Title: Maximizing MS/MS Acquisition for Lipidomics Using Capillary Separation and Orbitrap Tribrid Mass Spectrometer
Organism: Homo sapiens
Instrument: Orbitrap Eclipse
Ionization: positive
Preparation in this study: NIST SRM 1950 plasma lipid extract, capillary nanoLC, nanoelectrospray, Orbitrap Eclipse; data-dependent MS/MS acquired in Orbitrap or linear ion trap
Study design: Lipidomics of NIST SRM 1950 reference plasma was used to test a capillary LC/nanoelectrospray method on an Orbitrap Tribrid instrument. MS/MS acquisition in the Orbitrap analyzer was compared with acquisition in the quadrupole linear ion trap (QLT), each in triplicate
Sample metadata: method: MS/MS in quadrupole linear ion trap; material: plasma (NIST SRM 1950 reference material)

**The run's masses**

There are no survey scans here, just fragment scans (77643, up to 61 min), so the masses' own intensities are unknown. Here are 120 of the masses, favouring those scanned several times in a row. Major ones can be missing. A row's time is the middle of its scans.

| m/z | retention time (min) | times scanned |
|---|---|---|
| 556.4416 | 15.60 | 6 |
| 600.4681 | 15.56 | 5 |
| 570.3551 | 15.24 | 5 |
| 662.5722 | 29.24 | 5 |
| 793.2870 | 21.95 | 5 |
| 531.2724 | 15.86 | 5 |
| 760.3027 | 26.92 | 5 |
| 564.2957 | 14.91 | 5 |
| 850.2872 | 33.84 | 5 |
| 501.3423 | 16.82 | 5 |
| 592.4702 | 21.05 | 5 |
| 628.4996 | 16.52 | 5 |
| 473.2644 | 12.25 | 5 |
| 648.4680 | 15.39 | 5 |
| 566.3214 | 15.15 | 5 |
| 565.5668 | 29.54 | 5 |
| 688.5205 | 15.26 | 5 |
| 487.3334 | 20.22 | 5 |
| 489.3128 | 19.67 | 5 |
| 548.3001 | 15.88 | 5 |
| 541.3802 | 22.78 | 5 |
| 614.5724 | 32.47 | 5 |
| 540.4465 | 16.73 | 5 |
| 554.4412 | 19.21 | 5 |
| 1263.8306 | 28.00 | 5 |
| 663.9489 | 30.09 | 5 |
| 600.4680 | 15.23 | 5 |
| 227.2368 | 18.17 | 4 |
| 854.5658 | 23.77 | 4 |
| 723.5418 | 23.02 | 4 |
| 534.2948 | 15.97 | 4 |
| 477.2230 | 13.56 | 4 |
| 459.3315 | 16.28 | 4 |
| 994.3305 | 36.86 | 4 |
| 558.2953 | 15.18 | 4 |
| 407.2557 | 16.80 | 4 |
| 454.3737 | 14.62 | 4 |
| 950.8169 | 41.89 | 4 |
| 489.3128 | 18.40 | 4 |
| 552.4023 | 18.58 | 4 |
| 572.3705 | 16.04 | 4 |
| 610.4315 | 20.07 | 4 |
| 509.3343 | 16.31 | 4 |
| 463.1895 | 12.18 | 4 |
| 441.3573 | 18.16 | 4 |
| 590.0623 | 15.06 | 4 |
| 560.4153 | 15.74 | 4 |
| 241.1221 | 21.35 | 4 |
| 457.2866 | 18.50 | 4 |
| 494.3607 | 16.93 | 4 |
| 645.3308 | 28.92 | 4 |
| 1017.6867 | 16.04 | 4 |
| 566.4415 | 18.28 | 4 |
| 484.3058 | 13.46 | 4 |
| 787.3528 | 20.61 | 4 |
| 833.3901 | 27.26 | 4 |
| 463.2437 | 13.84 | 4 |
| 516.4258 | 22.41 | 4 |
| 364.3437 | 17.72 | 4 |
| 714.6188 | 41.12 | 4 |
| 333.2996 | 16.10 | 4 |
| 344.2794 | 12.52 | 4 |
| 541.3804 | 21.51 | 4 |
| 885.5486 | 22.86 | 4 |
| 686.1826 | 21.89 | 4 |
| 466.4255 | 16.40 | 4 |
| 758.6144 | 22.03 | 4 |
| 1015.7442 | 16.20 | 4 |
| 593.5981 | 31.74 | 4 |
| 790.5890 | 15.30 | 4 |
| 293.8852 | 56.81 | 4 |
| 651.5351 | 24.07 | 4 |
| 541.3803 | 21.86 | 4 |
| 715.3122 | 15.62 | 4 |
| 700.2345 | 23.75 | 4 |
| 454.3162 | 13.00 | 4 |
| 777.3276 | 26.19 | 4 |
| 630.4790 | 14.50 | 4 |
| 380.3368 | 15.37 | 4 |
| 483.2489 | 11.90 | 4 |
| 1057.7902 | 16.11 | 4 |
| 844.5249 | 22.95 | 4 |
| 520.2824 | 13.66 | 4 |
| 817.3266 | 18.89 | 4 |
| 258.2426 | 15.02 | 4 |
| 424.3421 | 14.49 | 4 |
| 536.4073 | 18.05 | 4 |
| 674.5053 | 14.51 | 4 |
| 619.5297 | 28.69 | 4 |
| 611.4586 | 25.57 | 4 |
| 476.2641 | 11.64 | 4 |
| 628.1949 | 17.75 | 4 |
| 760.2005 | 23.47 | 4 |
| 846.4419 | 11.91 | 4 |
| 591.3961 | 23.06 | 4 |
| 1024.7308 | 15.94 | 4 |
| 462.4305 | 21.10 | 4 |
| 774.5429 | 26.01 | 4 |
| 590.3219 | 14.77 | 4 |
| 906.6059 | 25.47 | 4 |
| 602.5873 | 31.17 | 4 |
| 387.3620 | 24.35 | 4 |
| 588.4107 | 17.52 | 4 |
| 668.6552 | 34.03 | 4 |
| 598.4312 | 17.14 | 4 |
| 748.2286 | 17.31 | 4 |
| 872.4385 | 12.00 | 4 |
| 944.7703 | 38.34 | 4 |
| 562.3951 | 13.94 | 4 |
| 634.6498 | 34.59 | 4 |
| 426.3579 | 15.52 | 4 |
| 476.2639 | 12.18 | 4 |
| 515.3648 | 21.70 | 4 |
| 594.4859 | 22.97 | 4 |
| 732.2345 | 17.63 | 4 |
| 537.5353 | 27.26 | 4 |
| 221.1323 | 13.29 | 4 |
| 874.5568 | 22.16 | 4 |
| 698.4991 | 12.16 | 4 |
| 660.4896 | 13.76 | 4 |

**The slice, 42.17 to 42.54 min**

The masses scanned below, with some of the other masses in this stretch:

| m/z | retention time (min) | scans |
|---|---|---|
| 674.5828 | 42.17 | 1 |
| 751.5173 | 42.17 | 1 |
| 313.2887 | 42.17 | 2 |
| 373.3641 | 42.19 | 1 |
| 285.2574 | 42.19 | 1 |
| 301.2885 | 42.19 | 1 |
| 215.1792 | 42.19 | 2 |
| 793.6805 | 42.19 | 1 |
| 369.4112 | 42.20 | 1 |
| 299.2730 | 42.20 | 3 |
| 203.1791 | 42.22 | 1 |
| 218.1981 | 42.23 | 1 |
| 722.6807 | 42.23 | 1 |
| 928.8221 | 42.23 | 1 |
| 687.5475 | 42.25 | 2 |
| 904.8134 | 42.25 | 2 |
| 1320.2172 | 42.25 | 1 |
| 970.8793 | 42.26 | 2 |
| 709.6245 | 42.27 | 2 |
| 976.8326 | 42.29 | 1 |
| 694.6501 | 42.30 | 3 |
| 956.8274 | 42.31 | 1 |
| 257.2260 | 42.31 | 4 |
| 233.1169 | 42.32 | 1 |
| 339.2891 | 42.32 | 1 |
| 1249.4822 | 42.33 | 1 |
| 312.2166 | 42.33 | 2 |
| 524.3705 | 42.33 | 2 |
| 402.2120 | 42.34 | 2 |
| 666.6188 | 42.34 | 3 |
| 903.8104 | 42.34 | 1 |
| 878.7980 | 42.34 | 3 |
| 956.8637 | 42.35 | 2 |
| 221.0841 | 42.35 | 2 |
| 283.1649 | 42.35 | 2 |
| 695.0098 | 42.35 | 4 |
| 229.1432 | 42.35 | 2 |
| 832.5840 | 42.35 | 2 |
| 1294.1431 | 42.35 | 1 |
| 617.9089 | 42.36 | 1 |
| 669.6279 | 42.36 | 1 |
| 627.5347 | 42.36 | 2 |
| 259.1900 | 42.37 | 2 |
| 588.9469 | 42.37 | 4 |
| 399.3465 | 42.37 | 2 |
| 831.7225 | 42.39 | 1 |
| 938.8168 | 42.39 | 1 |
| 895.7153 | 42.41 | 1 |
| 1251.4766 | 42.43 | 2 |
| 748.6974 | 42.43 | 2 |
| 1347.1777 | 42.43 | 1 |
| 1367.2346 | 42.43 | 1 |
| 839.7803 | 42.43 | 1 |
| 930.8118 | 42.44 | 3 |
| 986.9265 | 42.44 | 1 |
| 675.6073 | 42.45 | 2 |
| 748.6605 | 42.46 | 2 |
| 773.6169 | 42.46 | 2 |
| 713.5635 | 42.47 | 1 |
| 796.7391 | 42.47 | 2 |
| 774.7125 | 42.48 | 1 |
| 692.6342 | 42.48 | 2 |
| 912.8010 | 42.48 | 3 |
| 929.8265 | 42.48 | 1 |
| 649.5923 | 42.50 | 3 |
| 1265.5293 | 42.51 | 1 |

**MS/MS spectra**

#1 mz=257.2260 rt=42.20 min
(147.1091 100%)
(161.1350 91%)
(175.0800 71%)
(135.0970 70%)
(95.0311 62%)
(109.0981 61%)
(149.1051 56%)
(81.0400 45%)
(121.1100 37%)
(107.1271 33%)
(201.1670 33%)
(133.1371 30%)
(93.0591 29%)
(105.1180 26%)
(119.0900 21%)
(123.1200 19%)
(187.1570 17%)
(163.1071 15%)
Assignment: The ion is C19H29+. This scan alone may not settle the call. Much of the strong signal is not assigned to this ion.

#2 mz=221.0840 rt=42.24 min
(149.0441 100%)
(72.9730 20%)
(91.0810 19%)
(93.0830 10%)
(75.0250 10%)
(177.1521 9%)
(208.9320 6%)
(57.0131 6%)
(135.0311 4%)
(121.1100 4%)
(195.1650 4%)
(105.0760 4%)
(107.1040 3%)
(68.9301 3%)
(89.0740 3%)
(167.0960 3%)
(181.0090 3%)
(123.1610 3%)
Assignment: Neutral losses: C6H10O4 to 75.0250.

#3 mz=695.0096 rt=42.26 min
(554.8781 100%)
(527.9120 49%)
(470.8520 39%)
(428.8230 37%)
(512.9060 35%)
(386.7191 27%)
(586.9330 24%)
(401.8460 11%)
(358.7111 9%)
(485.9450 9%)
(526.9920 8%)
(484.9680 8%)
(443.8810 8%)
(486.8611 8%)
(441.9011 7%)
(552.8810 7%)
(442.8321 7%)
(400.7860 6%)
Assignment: Likely inorganic or metal-containing ion. Confidence 0.65.

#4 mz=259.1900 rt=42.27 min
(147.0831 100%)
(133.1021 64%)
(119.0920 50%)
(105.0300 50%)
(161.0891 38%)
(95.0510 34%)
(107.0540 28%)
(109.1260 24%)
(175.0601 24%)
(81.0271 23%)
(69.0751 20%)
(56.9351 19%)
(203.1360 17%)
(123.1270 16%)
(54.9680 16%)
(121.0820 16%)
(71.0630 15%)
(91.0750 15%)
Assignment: Not annotated.

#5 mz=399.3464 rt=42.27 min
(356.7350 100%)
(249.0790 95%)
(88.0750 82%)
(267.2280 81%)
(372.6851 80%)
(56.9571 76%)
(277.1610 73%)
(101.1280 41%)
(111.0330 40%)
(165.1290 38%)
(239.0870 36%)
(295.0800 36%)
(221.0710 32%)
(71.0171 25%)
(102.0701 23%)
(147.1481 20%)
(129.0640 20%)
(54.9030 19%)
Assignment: Unassigned.

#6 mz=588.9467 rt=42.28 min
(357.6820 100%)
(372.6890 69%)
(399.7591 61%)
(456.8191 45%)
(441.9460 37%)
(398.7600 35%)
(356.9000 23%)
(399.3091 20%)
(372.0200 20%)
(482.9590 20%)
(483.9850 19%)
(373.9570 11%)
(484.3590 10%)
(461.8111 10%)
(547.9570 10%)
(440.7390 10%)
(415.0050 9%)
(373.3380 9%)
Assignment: Likely inorganic or metal-containing ion. Confidence 0.65.

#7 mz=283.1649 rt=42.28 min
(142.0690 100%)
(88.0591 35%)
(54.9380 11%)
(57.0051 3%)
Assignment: Tentative composition C14H23N2O4+. This scan alone may not settle the call. Much of the strong signal is not assigned to this ion.

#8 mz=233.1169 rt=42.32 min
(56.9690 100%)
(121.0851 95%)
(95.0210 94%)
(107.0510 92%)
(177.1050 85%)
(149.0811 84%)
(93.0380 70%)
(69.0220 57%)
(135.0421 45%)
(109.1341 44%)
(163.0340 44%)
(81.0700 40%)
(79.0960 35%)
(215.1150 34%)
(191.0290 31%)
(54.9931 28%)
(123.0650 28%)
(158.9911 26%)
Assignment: Not annotated.

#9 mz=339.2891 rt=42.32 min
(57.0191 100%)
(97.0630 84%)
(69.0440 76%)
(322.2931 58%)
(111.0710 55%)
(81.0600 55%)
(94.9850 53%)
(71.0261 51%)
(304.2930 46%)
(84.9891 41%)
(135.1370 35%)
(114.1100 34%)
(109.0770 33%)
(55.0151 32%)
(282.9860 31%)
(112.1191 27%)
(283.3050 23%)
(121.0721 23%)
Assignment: Unknown.

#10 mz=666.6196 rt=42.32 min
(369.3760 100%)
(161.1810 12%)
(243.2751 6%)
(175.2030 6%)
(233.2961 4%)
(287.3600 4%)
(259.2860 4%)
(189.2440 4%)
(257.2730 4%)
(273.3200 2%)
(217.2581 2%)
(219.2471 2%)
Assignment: Tentative composition C45H80NO2+. This scan alone may not settle the call.

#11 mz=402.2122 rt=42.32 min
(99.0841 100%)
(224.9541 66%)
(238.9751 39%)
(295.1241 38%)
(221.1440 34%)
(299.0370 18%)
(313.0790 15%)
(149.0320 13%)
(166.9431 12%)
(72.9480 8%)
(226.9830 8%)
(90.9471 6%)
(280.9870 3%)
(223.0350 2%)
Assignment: Likely siloxane background ion. This scan alone may not settle the call. Confidence 0.93.

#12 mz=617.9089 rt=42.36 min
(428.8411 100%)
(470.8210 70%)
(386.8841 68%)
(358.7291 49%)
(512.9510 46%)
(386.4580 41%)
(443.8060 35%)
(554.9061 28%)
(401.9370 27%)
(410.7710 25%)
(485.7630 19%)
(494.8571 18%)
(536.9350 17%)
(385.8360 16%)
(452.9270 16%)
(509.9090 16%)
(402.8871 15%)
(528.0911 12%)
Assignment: Likely inorganic or metal-containing ion. Confidence 0.65.

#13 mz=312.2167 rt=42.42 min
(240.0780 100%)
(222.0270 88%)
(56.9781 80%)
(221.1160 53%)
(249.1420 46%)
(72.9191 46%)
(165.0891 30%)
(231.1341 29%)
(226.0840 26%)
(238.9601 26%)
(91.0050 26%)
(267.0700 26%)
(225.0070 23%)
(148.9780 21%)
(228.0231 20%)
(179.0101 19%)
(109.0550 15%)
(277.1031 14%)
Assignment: Tentative composition C17H30NO4+. Much of the strong signal is not assigned to this ion.

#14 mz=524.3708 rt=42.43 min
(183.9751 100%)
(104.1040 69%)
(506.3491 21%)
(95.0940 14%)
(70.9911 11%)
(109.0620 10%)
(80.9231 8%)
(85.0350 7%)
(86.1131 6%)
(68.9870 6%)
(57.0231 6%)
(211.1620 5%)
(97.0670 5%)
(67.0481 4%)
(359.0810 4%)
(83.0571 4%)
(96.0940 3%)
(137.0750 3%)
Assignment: Tentative composition C26H55NO7P+.

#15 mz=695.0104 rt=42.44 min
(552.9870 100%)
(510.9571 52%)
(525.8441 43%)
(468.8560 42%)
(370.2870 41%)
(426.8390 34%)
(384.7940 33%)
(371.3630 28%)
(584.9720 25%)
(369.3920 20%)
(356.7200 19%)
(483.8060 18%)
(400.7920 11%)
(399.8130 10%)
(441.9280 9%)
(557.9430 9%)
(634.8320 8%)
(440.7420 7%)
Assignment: Likely inorganic or metal-containing ion. This scan alone may not settle the call. Confidence 0.76.

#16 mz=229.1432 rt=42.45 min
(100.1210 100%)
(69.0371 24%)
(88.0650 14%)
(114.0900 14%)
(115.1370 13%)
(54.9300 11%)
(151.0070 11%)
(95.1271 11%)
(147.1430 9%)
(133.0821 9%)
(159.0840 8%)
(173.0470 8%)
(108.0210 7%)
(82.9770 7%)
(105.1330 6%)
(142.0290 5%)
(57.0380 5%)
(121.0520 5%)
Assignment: Tentative composition C12H21O4+. Another ion of the same compound would help confirm this. Much of the strong signal is not assigned to this ion.

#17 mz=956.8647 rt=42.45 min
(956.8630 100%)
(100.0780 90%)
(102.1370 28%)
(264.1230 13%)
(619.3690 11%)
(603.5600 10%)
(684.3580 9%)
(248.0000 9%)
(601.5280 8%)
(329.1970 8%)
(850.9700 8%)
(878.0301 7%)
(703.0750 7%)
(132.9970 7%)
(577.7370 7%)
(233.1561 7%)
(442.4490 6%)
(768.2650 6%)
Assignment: Tentative composition C61H114NO6+. Much of the strong signal is not assigned to this ion.

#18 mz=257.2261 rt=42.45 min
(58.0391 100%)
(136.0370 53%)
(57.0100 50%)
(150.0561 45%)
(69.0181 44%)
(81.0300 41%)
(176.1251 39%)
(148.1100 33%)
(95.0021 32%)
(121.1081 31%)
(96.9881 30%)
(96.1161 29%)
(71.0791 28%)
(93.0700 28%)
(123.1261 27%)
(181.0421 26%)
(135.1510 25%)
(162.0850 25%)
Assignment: No annotation.

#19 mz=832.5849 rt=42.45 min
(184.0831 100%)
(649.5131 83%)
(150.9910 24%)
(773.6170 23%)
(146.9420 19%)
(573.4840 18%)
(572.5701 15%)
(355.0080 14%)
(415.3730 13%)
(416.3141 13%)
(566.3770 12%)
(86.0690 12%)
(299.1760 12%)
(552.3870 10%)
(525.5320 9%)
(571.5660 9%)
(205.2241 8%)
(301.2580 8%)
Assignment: Tentative composition C48H83NO8P+. This scan alone may not settle the call.

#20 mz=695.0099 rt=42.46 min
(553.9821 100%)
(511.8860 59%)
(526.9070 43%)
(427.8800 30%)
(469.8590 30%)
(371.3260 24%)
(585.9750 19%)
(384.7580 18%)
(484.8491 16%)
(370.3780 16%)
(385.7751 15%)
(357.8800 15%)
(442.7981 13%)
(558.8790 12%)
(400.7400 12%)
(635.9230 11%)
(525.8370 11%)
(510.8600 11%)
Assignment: Likely inorganic or metal-containing ion. Confidence 0.65.

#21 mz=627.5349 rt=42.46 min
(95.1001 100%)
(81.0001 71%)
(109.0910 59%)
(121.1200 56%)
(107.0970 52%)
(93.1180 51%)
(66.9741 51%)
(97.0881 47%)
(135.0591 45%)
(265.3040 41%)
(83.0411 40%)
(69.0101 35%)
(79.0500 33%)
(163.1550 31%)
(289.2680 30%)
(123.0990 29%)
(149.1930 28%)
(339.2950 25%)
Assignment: No annotation.

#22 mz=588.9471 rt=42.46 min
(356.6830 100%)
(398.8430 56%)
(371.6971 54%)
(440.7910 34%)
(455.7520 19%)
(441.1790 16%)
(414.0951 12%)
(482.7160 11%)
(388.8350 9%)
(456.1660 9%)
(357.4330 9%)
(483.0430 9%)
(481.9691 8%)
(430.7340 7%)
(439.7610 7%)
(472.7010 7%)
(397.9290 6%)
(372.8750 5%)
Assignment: Likely inorganic or metal-containing ion. Confidence 0.65.

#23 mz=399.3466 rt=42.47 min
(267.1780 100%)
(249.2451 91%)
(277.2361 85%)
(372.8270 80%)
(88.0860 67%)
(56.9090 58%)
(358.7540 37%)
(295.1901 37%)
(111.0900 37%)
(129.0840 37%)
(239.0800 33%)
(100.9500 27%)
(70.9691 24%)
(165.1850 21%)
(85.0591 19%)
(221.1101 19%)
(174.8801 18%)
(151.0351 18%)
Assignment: Tentative composition C24H47O4+. Much of the strong signal is not assigned to this ion.

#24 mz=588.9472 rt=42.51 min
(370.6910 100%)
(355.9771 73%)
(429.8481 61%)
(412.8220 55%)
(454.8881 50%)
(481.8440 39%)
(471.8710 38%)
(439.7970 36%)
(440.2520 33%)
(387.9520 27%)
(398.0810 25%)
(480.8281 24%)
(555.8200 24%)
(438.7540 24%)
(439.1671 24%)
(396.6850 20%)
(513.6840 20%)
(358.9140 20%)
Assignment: Likely inorganic or metal-containing ion. Confidence 0.65.

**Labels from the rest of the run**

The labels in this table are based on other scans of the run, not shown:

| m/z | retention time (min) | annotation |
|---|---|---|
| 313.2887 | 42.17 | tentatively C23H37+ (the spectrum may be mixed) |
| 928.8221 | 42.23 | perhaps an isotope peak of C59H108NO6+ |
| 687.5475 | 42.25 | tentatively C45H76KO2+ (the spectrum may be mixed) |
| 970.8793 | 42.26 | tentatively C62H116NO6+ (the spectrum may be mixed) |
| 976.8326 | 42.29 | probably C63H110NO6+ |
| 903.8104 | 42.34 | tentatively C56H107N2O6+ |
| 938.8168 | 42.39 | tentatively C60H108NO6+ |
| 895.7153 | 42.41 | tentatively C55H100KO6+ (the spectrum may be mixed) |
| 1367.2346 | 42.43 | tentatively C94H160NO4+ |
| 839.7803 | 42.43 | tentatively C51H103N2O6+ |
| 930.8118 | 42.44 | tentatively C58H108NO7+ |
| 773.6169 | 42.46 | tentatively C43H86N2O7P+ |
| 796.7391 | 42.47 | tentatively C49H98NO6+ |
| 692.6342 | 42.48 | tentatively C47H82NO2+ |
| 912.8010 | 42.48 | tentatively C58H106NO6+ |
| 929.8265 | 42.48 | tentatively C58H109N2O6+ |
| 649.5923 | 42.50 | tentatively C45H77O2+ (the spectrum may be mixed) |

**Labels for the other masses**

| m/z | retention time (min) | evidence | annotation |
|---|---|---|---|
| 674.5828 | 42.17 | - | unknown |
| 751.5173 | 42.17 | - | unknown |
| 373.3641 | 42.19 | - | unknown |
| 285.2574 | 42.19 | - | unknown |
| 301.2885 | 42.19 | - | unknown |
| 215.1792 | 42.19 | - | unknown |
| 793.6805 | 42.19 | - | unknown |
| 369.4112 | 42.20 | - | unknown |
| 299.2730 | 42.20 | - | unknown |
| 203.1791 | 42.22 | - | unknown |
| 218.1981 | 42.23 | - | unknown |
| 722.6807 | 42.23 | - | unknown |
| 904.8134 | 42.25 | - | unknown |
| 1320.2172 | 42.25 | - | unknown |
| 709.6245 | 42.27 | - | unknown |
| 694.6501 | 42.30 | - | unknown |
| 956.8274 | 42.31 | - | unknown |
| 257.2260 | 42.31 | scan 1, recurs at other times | probably C19H29+ (the spectrum may be mixed) (perhaps background, or a peak's tail) |
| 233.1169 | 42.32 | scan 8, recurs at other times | unknown (perhaps background, or a peak's tail) |
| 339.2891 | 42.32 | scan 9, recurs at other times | unknown (perhaps background, or a peak's tail) |
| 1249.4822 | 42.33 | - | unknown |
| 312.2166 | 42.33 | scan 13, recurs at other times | tentatively C17H30NO4+ (the spectrum may be mixed) (perhaps background, or a peak's tail) |
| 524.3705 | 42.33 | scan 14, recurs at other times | tentatively C26H55NO7P+ (perhaps background, or a peak's tail) |
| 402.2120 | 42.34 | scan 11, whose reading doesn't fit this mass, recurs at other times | unknown (perhaps background, or a peak's tail) |
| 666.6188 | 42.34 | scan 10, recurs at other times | tentatively C45H80NO2+ (perhaps background, or a peak's tail) |
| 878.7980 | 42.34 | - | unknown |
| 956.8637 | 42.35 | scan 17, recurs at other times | tentatively C61H114NO6+ (the spectrum may be mixed) (perhaps background, or a peak's tail) |
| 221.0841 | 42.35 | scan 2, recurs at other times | unknown (perhaps background, or a peak's tail) |
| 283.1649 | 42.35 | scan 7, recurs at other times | tentatively C14H23N2O4+ (the spectrum may be mixed) (perhaps background, or a peak's tail) |
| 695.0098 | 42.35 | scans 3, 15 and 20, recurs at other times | probably an inorganic or metal-containing ion (perhaps background, or a peak's tail) |
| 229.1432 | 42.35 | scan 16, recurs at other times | tentatively C12H21O4+ (the spectrum may be mixed) (perhaps background, or a peak's tail) |
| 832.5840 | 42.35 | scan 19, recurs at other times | tentatively C48H83NO8P+ (perhaps background, or a peak's tail) |
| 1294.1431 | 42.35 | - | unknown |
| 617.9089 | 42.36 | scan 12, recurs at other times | probably an inorganic or metal-containing ion (perhaps background, or a peak's tail) |
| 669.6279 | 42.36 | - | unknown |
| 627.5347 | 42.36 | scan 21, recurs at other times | unknown (perhaps background, or a peak's tail) |
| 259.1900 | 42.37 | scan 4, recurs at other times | unknown (perhaps background, or a peak's tail) |
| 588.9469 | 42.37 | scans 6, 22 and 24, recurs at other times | probably an inorganic or metal-containing ion (perhaps background, or a peak's tail) |
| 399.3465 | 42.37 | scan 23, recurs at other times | tentatively C24H47O4+ (the spectrum may be mixed) (perhaps background, or a peak's tail) |
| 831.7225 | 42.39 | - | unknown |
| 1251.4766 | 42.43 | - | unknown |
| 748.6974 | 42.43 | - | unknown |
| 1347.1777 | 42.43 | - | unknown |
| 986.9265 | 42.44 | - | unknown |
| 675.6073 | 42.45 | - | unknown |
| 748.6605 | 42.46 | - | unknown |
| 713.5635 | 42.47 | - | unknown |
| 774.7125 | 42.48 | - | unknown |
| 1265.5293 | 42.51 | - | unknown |